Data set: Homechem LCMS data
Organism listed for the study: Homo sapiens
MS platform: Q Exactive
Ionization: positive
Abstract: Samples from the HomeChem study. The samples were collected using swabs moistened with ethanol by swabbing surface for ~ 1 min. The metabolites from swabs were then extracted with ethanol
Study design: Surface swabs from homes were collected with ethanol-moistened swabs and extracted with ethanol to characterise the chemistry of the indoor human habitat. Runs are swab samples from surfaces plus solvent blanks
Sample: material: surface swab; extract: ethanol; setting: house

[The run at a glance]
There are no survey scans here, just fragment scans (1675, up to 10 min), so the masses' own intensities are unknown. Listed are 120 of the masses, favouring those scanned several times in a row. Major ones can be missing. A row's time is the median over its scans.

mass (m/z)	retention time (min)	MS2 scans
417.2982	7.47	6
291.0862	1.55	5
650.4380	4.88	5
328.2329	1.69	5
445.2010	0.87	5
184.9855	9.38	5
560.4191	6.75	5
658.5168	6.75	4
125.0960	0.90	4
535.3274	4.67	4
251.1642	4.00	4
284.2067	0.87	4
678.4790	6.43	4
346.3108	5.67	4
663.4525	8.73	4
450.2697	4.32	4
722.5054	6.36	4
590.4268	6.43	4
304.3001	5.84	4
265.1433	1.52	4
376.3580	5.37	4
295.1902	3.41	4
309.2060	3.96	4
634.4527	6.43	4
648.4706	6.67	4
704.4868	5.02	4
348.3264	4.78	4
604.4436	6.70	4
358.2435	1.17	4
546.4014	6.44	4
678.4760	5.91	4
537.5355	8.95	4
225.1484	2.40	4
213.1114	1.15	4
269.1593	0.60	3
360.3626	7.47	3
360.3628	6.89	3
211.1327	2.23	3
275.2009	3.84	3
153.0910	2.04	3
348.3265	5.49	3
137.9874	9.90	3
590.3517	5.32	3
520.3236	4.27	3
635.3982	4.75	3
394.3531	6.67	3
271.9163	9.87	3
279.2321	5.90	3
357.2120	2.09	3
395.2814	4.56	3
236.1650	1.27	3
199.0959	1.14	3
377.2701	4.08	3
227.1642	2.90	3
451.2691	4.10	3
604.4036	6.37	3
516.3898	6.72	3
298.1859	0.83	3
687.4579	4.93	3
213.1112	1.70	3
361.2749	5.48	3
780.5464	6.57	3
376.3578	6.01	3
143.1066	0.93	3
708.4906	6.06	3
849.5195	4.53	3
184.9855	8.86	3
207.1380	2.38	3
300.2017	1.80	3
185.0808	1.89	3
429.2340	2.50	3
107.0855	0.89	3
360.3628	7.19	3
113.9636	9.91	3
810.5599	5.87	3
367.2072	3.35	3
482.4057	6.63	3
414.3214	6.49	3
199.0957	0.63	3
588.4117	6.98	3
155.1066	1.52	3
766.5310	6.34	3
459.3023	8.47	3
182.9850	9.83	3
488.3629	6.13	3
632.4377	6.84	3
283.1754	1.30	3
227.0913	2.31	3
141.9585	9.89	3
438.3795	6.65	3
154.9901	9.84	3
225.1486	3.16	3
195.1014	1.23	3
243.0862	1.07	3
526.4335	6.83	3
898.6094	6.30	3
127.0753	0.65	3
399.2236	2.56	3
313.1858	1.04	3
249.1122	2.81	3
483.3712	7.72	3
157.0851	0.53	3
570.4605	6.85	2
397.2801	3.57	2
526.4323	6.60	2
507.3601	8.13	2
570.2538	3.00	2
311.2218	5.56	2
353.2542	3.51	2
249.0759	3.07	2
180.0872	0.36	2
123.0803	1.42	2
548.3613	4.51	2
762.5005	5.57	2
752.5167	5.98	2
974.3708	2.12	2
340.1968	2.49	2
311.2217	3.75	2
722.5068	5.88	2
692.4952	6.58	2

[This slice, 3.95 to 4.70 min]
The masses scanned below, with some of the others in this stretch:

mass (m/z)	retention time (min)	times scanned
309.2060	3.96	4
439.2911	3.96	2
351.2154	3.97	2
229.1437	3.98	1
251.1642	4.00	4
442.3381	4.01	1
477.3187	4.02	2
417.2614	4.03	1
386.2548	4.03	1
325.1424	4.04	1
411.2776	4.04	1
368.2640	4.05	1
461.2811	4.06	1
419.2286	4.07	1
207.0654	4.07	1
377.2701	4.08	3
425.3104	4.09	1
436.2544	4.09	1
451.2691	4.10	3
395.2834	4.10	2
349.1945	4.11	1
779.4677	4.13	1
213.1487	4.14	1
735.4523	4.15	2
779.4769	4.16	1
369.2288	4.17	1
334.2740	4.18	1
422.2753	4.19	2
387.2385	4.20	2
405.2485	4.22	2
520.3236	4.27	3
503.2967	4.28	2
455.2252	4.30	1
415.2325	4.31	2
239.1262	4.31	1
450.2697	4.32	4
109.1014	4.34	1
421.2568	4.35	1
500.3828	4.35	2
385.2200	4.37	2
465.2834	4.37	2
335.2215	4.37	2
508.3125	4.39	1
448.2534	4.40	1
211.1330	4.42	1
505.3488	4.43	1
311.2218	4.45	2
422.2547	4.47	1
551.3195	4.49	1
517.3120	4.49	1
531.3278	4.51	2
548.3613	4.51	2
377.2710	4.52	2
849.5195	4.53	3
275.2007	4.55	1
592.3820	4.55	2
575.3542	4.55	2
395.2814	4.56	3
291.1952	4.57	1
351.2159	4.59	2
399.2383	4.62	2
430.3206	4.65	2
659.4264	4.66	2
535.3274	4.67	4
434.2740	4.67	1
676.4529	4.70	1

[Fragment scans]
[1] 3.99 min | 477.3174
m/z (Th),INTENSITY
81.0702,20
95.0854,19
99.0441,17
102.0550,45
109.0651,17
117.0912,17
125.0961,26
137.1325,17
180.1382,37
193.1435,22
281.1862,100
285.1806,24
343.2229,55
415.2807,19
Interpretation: By mass alone: 137.1325 C10H17+, 125.0961 C8H13O+, 117.0912 C6H13O2+, 109.0651 C7H9O+, 102.0550 C4H8NO2+, 99.0441 C5H7O2+, 95.0854 C7H11+, 81.0702 C6H9+. No formula scored well. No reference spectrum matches.

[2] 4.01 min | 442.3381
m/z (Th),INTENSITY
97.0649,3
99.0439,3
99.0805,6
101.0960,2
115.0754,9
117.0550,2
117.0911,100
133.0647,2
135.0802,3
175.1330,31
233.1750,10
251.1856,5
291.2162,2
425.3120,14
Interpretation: Likely PPG (7), CC(O)COC(C)COC(C)COC(C)COC(C)COC(C)COC(C)CO (C21H44O8, [M+NH4]+). Class: Organooxygen compounds.
Fragment ions: 99.0805 = C6H11O+; 115.0754 = C6H11O2+; 117.0911 = C6H13O2+; 175.1330 = C9H19O3+; 233.1750 = C12H25O4+; 251.1856 = C12H27O5+; 425.3120 = C21H45O8+
Structure candidates for C21H44O8 [M+NH4]+, most likely first: PPG (7), CC(O)COC(C)COC(C)COC(C)COC(C)COC(C)COC(C)CO: 0.75; CC(O)COCC(C)OCC(C)OCC(C)OCC(C)OCC(C)OCC(C)O: 0.04; not listed: 0.21

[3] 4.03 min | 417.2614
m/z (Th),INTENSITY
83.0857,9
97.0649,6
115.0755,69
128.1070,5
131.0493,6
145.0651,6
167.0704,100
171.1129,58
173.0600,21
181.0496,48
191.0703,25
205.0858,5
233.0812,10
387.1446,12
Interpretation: Tentative composition C23H38NaO5+. This ion alone may not settle the call.
Fragment ions: 83.0857 = C6H11+; 97.0649 = C6H9O+; 115.0755 = C6H11O2+; 131.0493 = C9H7O+; 145.0651 = C10H9O+; 167.0704 = C9H11O3+; 173.0600 = C11H9O2+; 181.0496 = C9H9O4+; 191.0703 = C11H11O3+; 205.0858 = C12H13O3+

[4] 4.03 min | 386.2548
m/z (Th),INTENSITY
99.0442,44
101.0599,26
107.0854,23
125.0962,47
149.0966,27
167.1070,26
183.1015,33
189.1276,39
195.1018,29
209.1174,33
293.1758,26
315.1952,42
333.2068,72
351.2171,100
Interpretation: Tentative composition C20H36NO6+.
Fragment ions: 99.0442 = C5H7O2+; 101.0599 = C5H9O2+; 107.0854 = C8H11+; 125.0962 = C8H13O+; 149.0966 = C10H13O+; 167.1070 = C10H15O2+; 183.1015 = C10H15O3+; 189.1276 = C13H17O+; 195.1018 = C11H15O3+; 209.1174 = C12H17O3+; 293.1758 = C17H25O4+; 315.1952 = C20H27O3+; 333.2068 = C20H29O4+; 351.2171 = C20H31O5+

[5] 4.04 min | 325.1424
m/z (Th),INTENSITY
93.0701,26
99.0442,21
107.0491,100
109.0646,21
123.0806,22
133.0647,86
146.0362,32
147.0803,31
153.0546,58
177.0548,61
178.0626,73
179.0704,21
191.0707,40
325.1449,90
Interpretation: Tentative composition C20H21O4+. A better scan would help confirm this.
Fragment ions: 93.0701 = C7H9+; 99.0442 = C5H7O2+; 107.0491 = C7H7O+; 109.0646 = C7H9O+; 123.0806 = C8H11O+; 133.0647 = C9H9O+; 146.0362 = C9H6O2+•; 147.0803 = C10H11O+; 153.0546 = C8H9O3+; 177.0548 = C10H9O3+; 178.0626 = C10H10O3+•; 179.0704 = C10H11O3+; 191.0707 = C11H11O3+; 325.1449 = precursor

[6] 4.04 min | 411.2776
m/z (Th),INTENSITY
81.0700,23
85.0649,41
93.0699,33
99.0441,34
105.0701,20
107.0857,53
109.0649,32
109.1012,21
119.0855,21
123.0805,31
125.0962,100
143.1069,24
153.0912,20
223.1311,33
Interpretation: By mass alone: 143.1069 C8H15O2+, 125.0962 C8H13O+, 123.0805 C8H11O+, 119.0855 C9H11+, 109.1012 C8H13+, 109.0649 C7H9O+, 107.0857 C8H11+, 105.0701 C8H9+, 99.0441 C5H7O2+, 93.0699 C7H9+, 85.0649 C5H9O+, 81.0700 C6H9+. No formula scored well. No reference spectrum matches.

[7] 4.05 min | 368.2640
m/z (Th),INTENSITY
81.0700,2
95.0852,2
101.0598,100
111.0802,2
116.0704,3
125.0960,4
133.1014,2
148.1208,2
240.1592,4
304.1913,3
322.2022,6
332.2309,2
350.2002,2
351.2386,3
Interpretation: C17H38NO7+; most likely C17H34O7 as [M+NH4]+. No structure assigned. A better scan would help confirm this.
Fragment ions: 101.0598 = C5H9O2+
Structure candidates for C17H34O7 [M+NH4]+, most likely first: CC(=O)OCC(C)OCC(C)OCC(C)OCC(C)OCC(C)O (in silico): 0.06; CC(=O)OCCCOCCCOCCCOCCCOCCCO (in silico): 0.04; CC(=O)OC(C)COC(C)COC(C)COC(C)COC(C)CO (in silico): 0.03; not listed: 0.87

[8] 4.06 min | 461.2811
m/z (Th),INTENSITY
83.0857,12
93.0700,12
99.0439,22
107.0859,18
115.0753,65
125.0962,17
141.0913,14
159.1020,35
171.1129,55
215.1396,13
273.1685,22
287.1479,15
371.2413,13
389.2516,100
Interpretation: By mass alone: 171.1129 C8H15N2O2+, 159.1020 C8H15O3+, 141.0913 C8H13O2+, 125.0962 C8H13O+, 115.0753 C6H11O2+, 107.0859 C8H11+, 99.0439 C5H7O2+, 93.0700 C7H9+, 83.0857 C6H11+. No formula scored well. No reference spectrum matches.

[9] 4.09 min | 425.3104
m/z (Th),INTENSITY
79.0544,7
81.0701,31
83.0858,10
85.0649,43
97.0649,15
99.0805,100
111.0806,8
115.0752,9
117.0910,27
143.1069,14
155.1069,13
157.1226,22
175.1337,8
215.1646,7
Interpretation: Elutes with scan 2, and together they fit one molecule, C21H44O8, as [M+NH4]+ there and [M+H]+ here. The ion is then C21H45O8+.
Fragment ions: 79.0544 = C6H7+; 81.0701 = C6H9+; 83.0858 = C6H11+; 85.0649 = C5H9O+; 97.0649 = C6H9O+; 99.0805 = C6H11O+; 111.0806 = C7H11O+; 115.0752 = C6H11O2+; 117.0910 = C6H13O2+; 143.1069 = C8H15O2+; 155.1069 = C9H15O2+; 157.1226 = C9H17O2+; 175.1337 = C9H19O3+; 215.1646 = C12H23O3+

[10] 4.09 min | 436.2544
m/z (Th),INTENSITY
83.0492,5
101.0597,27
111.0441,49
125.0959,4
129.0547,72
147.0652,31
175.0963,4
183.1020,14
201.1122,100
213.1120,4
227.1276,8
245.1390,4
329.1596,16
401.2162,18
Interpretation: Likely (AA-BD)2 linear, O=C(O)CCCCC(=O)OCCCCOC(=O)CCCCC(=O)OCCCCO (C20H34O9, [M+NH4]+). Class: Hydroxy acids and derivatives.
Fragment ions: 83.0492 = C5H7O+; 101.0597 = C5H9O2+ (piece *CCCCC(=O)O); 111.0441 = C6H7O2+; 129.0547 = C6H9O3+; 147.0652 = C6H11O4+ (piece *OC(=O)CCCCC(=O)O); 183.1020 = C10H15O3+; 201.1122 = C10H17O4+; 213.1120 = C11H17O4+; 227.1276 = C12H19O4+; 401.2162 = C20H33O8+
Structure candidates for C20H34O9 [M+NH4]+, most likely first: (AA-BD)2 linear, O=C(O)CCCCC(=O)OCCCCOC(=O)CCCCC(=O)OCCCCO: 0.81; not listed: 0.19

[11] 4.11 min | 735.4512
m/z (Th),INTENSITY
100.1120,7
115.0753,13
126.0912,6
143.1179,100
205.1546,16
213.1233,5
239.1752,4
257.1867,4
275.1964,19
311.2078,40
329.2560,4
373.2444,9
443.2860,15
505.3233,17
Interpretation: By mass alone: 143.1179 C7H15N2O+, 126.0912 C7H12NO+, 115.0753 C6H11O2+, 100.1120 C6H14N+. No formula scored well. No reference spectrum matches.

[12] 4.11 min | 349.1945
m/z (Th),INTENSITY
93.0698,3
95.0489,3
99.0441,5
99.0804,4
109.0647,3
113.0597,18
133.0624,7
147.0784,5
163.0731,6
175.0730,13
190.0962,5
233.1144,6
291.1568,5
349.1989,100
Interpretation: By mass alone: 113.0597 C6H9O2+, 109.0647 C7H9O+, 99.0804 C6H11O+, 99.0441 C5H7O2+, 93.0698 C7H9+. No formula scored well. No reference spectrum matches.

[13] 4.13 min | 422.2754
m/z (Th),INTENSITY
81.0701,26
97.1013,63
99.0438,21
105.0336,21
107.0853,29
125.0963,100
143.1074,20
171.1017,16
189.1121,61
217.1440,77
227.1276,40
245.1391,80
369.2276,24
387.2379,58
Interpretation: Losses from the precursor: H2O + NH3 to 387.2379. Formula candidates: C20H40NO8+ 0.80. Under C20H40NO8+: assigned product ions: 387.2379 C20H35O7+, 369.2276 C20H33O6+, 245.1391 C12H21O5+, 227.1276 C12H19O4+, 217.1440 C11H21O4+, 189.1121 C9H17O4+, 171.1017 C9H15O3+, 143.1074 C8H15O2+, 125.0963 C8H13O+, 107.0853 C8H11+, 105.0336 C7H5O+, 99.0438 C5H7O2+, 97.1013 C7H13+, 81.0701 C6H9+. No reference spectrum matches.

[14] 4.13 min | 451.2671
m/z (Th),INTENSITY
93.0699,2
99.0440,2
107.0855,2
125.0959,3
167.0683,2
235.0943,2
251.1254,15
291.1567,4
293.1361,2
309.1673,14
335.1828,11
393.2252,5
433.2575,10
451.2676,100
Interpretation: Tentative composition C23H40NaO7+. The call may need more than this one scan.
Fragment ions: 93.0699 = C7H9+; 99.0440 = C5H7O2+; 107.0855 = C8H11+; 125.0959 = C8H13O+; 167.0683 = C7H12NaO3+; 235.0943 = C11H16NaO4+; 251.1254 = C12H20NaO4+; 291.1567 = C15H24NaO4+; 293.1361 = C14H22NaO5+; 309.1673 = C15H26NaO5+; 335.1828 = C17H28NaO5+; 393.2252 = C20H34NaO6+; 433.2575 = C23H38NaO6+; 451.2676 = precursor

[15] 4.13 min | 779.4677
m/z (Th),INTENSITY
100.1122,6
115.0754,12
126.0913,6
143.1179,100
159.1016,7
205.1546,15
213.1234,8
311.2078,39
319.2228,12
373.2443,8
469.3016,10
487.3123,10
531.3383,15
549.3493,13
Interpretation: By mass alone: 159.1016 C8H15O3+, 143.1179 C7H15N2O+, 126.0913 C7H12NO+, 115.0754 C6H11O2+, 100.1122 C6H14N+. No formula scored well. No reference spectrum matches.

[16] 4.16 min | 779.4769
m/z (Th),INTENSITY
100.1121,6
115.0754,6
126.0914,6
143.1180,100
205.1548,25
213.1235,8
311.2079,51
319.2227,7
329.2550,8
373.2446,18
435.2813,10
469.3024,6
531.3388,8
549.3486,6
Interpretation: By mass alone: 143.1180 C7H15N2O+, 126.0914 C7H12NO+, 115.0754 C6H11O2+, 100.1121 C6H14N+. No formula scored well. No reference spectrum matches.

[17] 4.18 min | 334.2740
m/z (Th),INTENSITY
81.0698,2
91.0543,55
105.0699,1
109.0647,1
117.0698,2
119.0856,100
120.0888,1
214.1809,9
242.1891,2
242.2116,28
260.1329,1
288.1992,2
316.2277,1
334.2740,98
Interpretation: C21H36NO2+; most likely C21H36NO2 as [M]+. No structure assigned.
Fragment ions: 91.0543 = C7H7+; 119.0856 = C9H11+; 214.1809 = C12H24NO2+; 242.2116 = C14H28NO2+; 334.2740 = precursor
Structure candidates for C21H36NO2 [M]+, most likely first: C[N+](C)(CCCCCCCCCCCC(=O)O)Cc1ccccc1 (in silico): 0.12; CCc1ccc(C[N+](C)(C)CCCCCCCCCC(=O)O)cc1 (in silico): 0.04; not listed: 0.84

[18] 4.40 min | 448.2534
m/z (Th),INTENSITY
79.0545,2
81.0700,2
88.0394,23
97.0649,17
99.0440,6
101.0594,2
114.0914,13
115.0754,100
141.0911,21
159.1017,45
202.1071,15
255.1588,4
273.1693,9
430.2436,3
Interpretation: Level 4: C21H38NO9+.
Fragment ions: 88.0394 = C3H6NO2+; 97.0649 = C6H9O+; 99.0440 = C5H7O2+; 114.0914 = C6H12NO+; 115.0754 = C6H11O2+; 141.0911 = C8H13O2+; 159.1017 = C8H15O3+; 202.1071 = C9H16NO4+; 273.1693 = C14H25O5+

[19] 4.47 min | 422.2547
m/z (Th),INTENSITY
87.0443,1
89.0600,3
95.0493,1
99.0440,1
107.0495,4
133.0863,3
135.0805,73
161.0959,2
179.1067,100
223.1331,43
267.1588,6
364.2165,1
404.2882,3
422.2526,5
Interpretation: C23H36NO6+; most likely C23H32O6 as [M+NH4]+. No structure assigned. Class: Benzene and substituted derivatives.
Fragment ions: 107.0495 = C7H7O+; 135.0805 = C9H11O+; 179.1067 = C11H15O2+; 223.1331 = C13H19O3+; 267.1588 = C15H23O4+; 422.2526 = precursor
Structure candidates for C23H32O6 [M+NH4]+, most likely first: CC(C)(c1ccc(OCCOCCO)cc1)c1ccc(OCCOCCO)cc1: 0.18; CC(C)(c1ccc(OCCO)cc1)c1ccc(OCCOCCOCCO)cc1 (in silico): 0.18; not listed: 0.64

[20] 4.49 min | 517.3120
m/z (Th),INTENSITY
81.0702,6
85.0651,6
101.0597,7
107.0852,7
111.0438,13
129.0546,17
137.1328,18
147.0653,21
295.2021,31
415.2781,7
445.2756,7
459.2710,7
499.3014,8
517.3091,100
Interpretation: Losses from the precursor: H2O to 499.3014. Formula candidates: C25H45N2O9+ 0.75. Top candidate: [M+H]+ of C25H44N2O9. Under C25H45N2O9+: assigned ions: 499.3014 C25H43N2O8+, 459.2710 C22H39N2O8+, 295.2021 C16H27N2O3+, 147.0653 C6H11O4+, 137.1328 C10H17+, 129.0546 C6H9O3+, 111.0438 C6H7O2+, 107.0852 C8H11+, 101.0597 C5H9O2+, 85.0651 C5H9O+, 81.0702 C6H9+. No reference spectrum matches.

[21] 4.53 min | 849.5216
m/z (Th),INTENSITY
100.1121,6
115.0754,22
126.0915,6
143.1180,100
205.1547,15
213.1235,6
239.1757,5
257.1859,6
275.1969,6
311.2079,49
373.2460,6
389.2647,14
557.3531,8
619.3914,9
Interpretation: By mass alone: 143.1180 C7H15N2O+, 126.0915 C7H12NO+, 115.0754 C6H11O2+, 100.1121 C6H14N+. No formula scored well. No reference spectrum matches.

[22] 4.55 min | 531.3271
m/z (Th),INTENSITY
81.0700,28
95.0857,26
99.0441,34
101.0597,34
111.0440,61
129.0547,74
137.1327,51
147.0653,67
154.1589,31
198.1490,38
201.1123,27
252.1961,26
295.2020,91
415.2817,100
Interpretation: Tentative composition C26H47N2O9+.
Fragment ions: 81.0700 = C6H9+; 95.0857 = C7H11+; 99.0441 = C5H7O2+; 101.0597 = C5H9O2+; 111.0440 = C6H7O2+; 129.0547 = C6H9O3+; 137.1327 = C10H17+; 147.0653 = C6H11O4+; 154.1589 = C10H20N+; 198.1490 = C11H20NO2+; 201.1123 = C10H17O4+; 252.1961 = C15H26NO2+; 295.2020 = C16H27N2O3+; 415.2817 = C21H39N2O6+

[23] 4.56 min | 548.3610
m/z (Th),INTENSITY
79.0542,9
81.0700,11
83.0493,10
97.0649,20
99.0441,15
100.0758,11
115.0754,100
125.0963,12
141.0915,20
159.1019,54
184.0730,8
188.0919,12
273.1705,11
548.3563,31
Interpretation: By mass alone: 159.1019 C8H15O3+, 141.0915 C8H13O2+, 125.0963 C8H13O+, 115.0754 C6H11O2+, 100.0758 C5H10NO+, 99.0441 C5H7O2+, 97.0649 C6H9O+, 83.0493 C5H7O+, 81.0700 C6H9+, 79.0542 C6H7+. Formula candidates: C28H54NO7S+ 0.20. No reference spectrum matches.

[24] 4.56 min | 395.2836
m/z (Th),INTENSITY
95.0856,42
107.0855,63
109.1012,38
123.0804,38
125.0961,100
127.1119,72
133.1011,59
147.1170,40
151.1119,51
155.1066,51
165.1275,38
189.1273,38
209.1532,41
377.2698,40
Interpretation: By mass alone: 165.1275 C11H17O+, 155.1066 C9H15O2+, 151.1119 C10H15O+, 147.1170 C11H15+, 133.1011 C10H13+, 127.1119 C8H15O+, 125.0961 C8H13O+, 123.0804 C8H11O+, 109.1012 C8H13+, 107.0855 C8H11+, 95.0856 C7H11+. No formula scored well. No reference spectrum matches.

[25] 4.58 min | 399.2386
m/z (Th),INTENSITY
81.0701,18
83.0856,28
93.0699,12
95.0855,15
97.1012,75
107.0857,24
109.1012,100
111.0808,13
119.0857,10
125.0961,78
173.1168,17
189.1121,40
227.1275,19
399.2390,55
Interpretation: C21H35O7+; most likely C21H34O7 as [M+H]+. No structure assigned.
Fragment ions: 81.0701 = C6H9+; 83.0856 = C6H11+; 93.0699 = C7H9+; 95.0855 = C7H11+; 97.1012 = C7H13+; 107.0857 = C8H11+; 109.1012 = C8H13+; 111.0808 = C7H11O+; 119.0857 = C9H11+; 125.0961 = C8H13O+; 173.1168 = C9H17O3+; 189.1121 = C9H17O4+; 227.1275 = C12H19O4+; 399.2390 = precursor

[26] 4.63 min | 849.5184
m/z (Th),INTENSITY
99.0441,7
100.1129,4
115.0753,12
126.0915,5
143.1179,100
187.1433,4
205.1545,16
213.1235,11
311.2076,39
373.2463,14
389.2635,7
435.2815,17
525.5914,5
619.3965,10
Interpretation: By mass alone: 143.1179 C7H15N2O+, 115.0753 C6H11O2+, 99.0441 C5H7O2+. No formula scored well. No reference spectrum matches.

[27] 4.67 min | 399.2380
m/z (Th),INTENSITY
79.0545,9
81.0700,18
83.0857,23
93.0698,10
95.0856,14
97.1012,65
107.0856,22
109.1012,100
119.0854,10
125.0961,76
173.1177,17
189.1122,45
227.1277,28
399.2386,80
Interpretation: C21H35O7+; most likely C21H34O7 as [M+H]+. No structure assigned.
Fragment ions: 79.0545 = C6H7+; 81.0700 = C6H9+; 83.0857 = C6H11+; 93.0698 = C7H9+; 95.0856 = C7H11+; 97.1012 = C7H13+; 107.0856 = C8H11+; 109.1012 = C8H13+; 119.0854 = C9H11+; 125.0961 = C8H13O+; 173.1177 = C9H17O3+; 189.1122 = C9H17O4+; 227.1277 = C12H19O4+; 399.2386 = precursor

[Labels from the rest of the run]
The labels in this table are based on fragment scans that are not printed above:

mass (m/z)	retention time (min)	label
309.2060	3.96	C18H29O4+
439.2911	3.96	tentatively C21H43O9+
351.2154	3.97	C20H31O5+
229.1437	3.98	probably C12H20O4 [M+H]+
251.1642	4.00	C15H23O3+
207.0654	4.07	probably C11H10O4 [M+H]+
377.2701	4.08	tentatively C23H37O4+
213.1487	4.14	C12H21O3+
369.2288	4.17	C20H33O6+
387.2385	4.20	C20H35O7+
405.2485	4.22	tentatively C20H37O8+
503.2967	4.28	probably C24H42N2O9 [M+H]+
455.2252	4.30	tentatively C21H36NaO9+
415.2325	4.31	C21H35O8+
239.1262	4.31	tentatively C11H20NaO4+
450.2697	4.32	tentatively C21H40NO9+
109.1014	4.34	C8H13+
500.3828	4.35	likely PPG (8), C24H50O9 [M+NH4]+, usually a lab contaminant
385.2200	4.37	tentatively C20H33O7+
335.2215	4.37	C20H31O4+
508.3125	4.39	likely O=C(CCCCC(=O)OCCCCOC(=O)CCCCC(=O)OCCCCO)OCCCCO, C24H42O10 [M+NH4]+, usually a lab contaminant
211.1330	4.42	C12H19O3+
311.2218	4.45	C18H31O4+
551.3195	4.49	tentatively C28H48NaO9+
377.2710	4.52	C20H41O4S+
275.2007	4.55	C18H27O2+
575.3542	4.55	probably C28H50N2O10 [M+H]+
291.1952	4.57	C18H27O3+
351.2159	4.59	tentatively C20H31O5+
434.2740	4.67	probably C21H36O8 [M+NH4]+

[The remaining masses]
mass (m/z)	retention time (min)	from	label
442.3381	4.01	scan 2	likely PPG (7), C21H44O8 [M+NH4]+, usually a lab contaminant
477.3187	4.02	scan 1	unassigned
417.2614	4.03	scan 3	tentatively C23H38NaO5+
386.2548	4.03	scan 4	tentatively C20H36NO6+
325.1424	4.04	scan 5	tentatively C20H21O4+
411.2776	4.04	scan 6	unassigned
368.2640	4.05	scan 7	probably C17H34O7 [M+NH4]+
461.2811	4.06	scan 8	unassigned
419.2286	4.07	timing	probably [M+H]+ of the molecule that gives 436.2544 (likely (AA-BD)2 linear), usually a lab contaminant
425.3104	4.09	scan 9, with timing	probably [M+H]+ of the molecule that gives 442.3381 (likely PPG (7)), usually a lab contaminant
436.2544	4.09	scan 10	likely (AA-BD)2 linear, C20H34O9 [M+NH4]+, usually a lab contaminant
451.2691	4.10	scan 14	tentatively C23H40NaO7+
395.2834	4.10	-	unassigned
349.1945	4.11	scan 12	unassigned
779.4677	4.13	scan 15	unassigned
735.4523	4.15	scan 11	unassigned
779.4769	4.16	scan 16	unassigned
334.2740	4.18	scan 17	probably C21H36NO2 [M]+
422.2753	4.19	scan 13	unassigned
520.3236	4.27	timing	probably [M+NH4]+ of the molecule that gives 503.2967 (C24H42N2O9)
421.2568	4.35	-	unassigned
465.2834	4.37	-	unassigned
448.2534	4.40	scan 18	C21H38NO9+
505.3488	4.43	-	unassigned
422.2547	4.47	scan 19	probably C23H32O6 [M+NH4]+
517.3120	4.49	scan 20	unassigned
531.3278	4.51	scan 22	tentatively C26H47N2O9+
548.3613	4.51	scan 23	unassigned
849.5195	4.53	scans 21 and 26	unassigned
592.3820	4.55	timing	probably [M+NH4]+ of the molecule that gives 575.3542 (C28H50N2O10)
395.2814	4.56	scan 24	unassigned
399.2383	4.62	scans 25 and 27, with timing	probably [M+H-H2O]+ of the molecule that gives 434.2740 (C21H36O8)
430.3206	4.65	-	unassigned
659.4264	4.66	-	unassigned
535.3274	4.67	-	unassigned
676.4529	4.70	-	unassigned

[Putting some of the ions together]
- At 4.01 min, 2 masses probably come from one molecule, likely PPG (7) (C21H44O8), usually a lab contaminant: 442.3381 [M+NH4]+ and 425.3104 [M+H]+.
- At 4.09 min, 2 masses probably come from one molecule, likely (AA-BD)2 linear (C20H34O9), usually a lab contaminant: 436.2544 [M+NH4]+ and 419.2286 [M+H]+.
- At 4.28 min, 2 masses probably come from one molecule, C24H42N2O9: 503.2967 [M+H]+ and 520.3236 [M+NH4]+.
- At 4.55 min, 2 masses probably come from one molecule, C28H50N2O10: 575.3542 [M+H]+ and 592.3820 [M+NH4]+.
- At 4.67 min, 2 masses probably come from one molecule, C21H36O8: 434.2740 [M+NH4]+ and 399.2383 [M+H-H2O]+.